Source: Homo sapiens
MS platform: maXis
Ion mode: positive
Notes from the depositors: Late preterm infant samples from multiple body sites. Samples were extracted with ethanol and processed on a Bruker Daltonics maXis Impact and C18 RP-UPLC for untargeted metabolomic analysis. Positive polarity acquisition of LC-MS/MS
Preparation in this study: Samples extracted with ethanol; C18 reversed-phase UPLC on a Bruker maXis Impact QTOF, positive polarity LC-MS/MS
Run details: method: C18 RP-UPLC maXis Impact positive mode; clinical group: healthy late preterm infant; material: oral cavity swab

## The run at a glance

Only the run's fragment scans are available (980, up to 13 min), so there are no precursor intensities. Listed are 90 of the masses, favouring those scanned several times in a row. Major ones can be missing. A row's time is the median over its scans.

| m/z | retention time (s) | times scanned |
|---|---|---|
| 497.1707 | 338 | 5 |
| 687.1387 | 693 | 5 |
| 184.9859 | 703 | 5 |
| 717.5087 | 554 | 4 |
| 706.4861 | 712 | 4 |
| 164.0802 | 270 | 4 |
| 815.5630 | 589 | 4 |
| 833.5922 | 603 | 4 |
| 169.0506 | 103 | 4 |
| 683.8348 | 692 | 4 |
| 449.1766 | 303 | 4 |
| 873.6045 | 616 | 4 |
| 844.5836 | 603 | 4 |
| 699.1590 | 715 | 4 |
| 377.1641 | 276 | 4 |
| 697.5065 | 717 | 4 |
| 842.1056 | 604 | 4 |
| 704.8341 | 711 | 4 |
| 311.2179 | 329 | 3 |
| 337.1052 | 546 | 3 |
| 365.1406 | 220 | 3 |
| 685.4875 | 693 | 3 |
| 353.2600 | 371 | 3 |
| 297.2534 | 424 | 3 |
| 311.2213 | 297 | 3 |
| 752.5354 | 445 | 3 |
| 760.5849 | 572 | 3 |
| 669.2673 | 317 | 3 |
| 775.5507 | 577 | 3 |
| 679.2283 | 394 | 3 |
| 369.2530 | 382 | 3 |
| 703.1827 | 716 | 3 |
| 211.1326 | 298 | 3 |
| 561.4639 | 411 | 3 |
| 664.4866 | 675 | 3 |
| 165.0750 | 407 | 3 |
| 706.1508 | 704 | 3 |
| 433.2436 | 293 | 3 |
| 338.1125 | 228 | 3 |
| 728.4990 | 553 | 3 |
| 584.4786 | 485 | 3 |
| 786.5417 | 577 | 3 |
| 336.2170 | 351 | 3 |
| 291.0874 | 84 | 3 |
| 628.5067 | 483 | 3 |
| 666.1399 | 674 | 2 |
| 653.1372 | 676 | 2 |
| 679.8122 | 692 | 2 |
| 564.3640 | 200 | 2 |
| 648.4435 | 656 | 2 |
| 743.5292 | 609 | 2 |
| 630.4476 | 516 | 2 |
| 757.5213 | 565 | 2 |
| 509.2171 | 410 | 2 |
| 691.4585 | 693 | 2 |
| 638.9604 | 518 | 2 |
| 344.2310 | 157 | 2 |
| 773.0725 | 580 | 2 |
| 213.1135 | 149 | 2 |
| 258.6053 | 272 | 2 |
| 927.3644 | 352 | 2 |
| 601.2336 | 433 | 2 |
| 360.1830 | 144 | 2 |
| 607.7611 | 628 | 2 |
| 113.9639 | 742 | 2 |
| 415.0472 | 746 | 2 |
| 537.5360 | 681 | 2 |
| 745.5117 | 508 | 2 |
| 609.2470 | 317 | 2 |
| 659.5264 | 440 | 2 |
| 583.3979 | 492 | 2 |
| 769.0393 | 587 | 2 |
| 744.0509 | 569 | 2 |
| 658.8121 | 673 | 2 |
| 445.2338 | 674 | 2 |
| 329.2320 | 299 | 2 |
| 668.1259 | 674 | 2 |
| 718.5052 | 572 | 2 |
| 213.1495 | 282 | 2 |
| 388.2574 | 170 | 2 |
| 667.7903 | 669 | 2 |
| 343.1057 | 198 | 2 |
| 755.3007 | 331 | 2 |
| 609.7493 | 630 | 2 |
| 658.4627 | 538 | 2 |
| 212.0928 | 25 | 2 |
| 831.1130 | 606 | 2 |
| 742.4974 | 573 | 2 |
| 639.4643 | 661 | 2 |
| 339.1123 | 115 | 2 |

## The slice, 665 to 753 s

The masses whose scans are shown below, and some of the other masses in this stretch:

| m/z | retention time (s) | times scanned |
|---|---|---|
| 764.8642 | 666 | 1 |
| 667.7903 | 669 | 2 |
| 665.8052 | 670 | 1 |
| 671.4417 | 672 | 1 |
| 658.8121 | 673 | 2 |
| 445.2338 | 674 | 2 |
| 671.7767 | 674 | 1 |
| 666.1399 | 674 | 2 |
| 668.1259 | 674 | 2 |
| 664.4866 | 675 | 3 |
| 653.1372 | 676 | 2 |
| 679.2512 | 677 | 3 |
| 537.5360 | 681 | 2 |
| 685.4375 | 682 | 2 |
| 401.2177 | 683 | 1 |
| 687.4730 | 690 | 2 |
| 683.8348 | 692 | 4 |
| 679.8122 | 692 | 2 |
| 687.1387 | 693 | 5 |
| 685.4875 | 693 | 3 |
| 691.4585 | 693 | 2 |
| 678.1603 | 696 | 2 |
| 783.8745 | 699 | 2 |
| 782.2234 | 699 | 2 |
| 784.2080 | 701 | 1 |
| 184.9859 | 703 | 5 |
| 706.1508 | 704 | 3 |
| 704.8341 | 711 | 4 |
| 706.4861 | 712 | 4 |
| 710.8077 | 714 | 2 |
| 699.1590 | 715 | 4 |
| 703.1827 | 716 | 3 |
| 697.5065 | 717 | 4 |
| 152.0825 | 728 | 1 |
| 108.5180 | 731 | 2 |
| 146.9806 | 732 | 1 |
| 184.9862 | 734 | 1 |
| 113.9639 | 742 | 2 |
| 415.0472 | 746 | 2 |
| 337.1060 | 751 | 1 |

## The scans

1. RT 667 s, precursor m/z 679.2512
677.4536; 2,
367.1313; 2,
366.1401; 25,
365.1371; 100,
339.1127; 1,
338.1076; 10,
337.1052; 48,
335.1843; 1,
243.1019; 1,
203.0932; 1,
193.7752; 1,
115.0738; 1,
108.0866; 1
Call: Candidate ion formulas, none certain: C40H39O10+, score 0.14. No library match.

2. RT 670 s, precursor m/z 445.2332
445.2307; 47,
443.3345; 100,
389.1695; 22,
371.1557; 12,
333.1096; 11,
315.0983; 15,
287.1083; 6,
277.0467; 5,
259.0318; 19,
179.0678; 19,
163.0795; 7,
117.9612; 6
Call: Tentative composition C20H39NaO7P+.

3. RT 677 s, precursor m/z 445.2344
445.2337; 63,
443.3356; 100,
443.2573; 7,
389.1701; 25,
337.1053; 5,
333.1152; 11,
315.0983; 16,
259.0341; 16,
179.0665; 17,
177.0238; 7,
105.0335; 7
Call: Composition C20H39NaO7P+; not identified further. Another ion of the same compound would help confirm this.

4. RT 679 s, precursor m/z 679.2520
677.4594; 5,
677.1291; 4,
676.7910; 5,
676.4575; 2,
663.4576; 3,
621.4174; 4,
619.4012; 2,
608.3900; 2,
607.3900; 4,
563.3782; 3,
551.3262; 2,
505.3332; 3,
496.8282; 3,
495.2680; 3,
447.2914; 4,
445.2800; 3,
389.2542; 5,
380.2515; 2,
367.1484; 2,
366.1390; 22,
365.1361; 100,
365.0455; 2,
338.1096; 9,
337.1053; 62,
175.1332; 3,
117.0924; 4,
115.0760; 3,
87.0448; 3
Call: Candidate ion formulas, none certain: C40H39O10+, score 0.29. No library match.

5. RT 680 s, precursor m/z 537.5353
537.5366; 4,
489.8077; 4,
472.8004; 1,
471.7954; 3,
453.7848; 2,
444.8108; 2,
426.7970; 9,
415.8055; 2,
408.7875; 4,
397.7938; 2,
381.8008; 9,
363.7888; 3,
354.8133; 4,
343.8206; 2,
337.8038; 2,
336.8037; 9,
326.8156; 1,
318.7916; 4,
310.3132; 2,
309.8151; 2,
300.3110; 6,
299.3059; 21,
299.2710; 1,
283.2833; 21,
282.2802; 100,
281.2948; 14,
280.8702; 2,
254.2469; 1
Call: [M+H]+ of C34H68N2O2; a weak lead is N-[2-(hexadecanoylamino)ethyl]hexadecanamide, CCCCCCCCCCCCCCCC(=O)NCCNC(=O)CCCCCCCCCCCCCCC or something close to it. Confidence 0.53. Class: Fatty Acyls. A better scan would help confirm this.
Peak formulas, by exact mass:
- 281.2948 = C18H37N2+
- 282.2802 = C18H36NO+
- 299.3059 = C18H39N2O+
- 537.5366 = C34H69N2O2+ precursor

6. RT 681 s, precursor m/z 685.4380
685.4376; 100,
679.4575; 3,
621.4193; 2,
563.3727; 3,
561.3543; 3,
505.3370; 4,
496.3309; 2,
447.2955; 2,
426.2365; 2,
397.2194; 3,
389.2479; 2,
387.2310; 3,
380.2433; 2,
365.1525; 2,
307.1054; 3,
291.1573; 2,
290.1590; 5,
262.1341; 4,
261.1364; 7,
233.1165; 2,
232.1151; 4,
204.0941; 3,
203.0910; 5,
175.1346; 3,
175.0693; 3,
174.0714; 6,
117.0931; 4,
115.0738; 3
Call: Composition C42H63NaO4P+; not identified further. Another ion of the same compound would help confirm this.

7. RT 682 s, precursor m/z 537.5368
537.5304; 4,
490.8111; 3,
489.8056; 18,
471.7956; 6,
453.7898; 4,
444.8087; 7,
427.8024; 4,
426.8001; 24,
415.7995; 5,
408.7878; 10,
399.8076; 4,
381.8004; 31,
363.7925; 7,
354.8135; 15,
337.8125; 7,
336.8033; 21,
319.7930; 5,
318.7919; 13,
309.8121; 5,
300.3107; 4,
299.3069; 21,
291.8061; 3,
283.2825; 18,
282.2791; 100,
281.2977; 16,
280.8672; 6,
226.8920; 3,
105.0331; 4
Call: [M+H]+ of C34H68N2O2; a weak lead is N-[2-(hexadecanoylamino)ethyl]hexadecanamide, CCCCCCCCCCCCCCCC(=O)NCCNC(=O)CCCCCCCCCCCCCCC or something close to it. Much of the strong signal is not assigned to this ion.

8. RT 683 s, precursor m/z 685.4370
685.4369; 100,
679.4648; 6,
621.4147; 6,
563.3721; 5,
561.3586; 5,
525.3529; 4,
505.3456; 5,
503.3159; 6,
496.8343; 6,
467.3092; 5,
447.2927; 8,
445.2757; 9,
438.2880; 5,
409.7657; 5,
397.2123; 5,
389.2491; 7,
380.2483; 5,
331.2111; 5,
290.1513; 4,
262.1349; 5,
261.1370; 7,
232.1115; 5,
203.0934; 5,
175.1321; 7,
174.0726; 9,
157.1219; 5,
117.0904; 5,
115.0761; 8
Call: Tentative composition C42H63NaO4P+. Another ion of the same compound would help confirm this.

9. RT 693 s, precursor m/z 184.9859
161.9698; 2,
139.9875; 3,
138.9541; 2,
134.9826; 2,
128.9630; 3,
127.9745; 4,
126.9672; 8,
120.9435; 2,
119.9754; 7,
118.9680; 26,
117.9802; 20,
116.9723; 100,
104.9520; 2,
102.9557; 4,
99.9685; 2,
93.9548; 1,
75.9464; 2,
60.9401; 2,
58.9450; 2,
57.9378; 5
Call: Likely inorganic or metal-containing ion. Confidence 0.80.

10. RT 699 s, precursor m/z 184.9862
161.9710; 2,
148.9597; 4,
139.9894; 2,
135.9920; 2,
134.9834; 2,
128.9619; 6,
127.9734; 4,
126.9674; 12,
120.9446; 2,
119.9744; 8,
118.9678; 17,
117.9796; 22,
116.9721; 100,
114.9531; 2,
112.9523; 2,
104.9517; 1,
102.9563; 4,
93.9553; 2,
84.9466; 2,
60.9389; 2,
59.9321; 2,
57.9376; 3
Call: Likely inorganic or metal-containing ion. Confidence 0.80.

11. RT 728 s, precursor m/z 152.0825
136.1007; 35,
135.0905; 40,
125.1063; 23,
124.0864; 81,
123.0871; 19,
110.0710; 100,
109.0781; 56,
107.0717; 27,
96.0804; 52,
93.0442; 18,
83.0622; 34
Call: Likely formula C7H9N3O ([M+H]+, ion C7H10N3O+). Confidence 0.89.
Peak formulas, by exact mass:
- 83.0622 = C4H7N2+ (C3H3NO lost)
- 93.0442 = C5H5N2+ (C2H5NO lost)
- 96.0804 = C6H10N+ (CN2O lost)
- 109.0781 = C6H9N2+ (HNCO lost)
- 110.0710 = C5H8N3+ (C2H2O lost)
- 124.0864 = C6H10N3+ (CO lost)
Candidates for C7H11N3O2 [M+H-H2O]+, with the chance of each:
- 0.17 1-Methyl-L-histidine, Cn1cnc(CC(N)C(=O)O)c1
- 0.83 other

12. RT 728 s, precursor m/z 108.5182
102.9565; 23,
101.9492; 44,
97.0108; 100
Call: Likely inorganic or metal-containing ion. A better scan would help confirm this. Confidence 0.78.

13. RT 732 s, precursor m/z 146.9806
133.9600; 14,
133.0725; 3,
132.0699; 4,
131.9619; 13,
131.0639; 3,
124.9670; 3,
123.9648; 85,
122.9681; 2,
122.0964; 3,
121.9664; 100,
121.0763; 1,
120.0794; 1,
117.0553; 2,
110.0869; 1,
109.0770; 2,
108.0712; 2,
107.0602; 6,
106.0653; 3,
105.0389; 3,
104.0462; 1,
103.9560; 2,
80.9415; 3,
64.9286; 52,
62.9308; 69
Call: Likely inorganic or metal-containing ion. Confidence 0.80.

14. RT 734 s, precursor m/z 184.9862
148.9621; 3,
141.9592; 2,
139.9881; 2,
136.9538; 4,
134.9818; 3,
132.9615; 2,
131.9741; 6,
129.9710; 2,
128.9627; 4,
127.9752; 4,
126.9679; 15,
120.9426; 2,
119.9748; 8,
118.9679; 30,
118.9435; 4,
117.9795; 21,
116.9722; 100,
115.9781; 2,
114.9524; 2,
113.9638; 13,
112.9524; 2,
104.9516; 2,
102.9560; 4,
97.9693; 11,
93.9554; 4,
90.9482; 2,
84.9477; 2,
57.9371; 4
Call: Likely inorganic or metal-containing ion. Confidence 0.80.

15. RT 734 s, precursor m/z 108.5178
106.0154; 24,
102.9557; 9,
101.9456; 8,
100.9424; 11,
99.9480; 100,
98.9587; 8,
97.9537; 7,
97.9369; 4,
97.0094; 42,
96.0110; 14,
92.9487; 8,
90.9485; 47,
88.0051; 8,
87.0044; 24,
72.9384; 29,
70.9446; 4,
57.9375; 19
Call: Likely inorganic or metal-containing ion. A better scan would help confirm this. Confidence 0.78.

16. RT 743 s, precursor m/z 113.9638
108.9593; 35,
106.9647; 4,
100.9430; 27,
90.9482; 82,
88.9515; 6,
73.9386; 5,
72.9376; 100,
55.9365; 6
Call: Likely inorganic or metal-containing ion. Confidence 0.80.

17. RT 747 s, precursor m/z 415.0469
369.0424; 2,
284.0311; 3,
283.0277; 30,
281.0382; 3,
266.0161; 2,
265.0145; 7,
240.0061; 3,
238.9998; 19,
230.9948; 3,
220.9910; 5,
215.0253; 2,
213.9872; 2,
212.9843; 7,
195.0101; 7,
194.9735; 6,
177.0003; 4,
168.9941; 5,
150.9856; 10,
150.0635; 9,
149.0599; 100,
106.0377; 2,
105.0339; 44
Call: Candidate ion formulas, none certain: C15H15N2O10S+, score 0.17. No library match.

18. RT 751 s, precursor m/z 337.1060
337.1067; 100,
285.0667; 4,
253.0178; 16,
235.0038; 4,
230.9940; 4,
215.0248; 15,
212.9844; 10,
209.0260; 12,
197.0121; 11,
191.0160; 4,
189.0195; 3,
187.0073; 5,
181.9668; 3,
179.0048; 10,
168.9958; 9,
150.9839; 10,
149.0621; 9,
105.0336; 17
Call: Tentative composition C18H18NaO5+. A better scan would help confirm this.

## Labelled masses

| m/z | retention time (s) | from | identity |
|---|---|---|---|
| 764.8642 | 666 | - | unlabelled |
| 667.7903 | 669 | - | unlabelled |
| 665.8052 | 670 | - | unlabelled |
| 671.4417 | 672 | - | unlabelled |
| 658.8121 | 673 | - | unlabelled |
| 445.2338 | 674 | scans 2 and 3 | tentatively C20H39NaO7P+ |
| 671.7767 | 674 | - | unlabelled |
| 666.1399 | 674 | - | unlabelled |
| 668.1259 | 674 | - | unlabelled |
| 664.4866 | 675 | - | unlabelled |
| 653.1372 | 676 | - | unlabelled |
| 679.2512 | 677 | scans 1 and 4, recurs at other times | unlabelled (perhaps background, or a peak's tail) |
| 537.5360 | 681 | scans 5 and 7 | tentatively N-[2-(hexadecanoylamino)ethyl]hexadecanamide or an isomer, C34H68N2O2 [M+H]+, usually a lab contaminant |
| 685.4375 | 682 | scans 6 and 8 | probably C42H63NaO4P+ |
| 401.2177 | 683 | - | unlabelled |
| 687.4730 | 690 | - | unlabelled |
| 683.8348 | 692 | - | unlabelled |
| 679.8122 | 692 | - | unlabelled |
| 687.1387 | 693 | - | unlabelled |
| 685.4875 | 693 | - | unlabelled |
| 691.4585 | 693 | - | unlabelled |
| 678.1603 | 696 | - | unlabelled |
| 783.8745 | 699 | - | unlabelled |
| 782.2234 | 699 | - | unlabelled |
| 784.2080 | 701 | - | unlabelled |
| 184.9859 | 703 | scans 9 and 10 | probably an inorganic or metal-containing ion |
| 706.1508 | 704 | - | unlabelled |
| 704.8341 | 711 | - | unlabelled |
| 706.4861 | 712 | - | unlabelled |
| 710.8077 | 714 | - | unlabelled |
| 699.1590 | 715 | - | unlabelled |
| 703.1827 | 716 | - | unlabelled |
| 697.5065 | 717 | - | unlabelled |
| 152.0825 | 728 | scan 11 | probably C7H9N3O [M+H]+ |
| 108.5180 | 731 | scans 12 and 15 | probably an inorganic or metal-containing ion |
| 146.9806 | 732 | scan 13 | probably an inorganic or metal-containing ion |
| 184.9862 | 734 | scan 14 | probably an inorganic or metal-containing ion |
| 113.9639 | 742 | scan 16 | probably an inorganic or metal-containing ion |
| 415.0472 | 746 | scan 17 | unlabelled |
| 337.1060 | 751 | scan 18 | tentatively C18H18NaO5+ |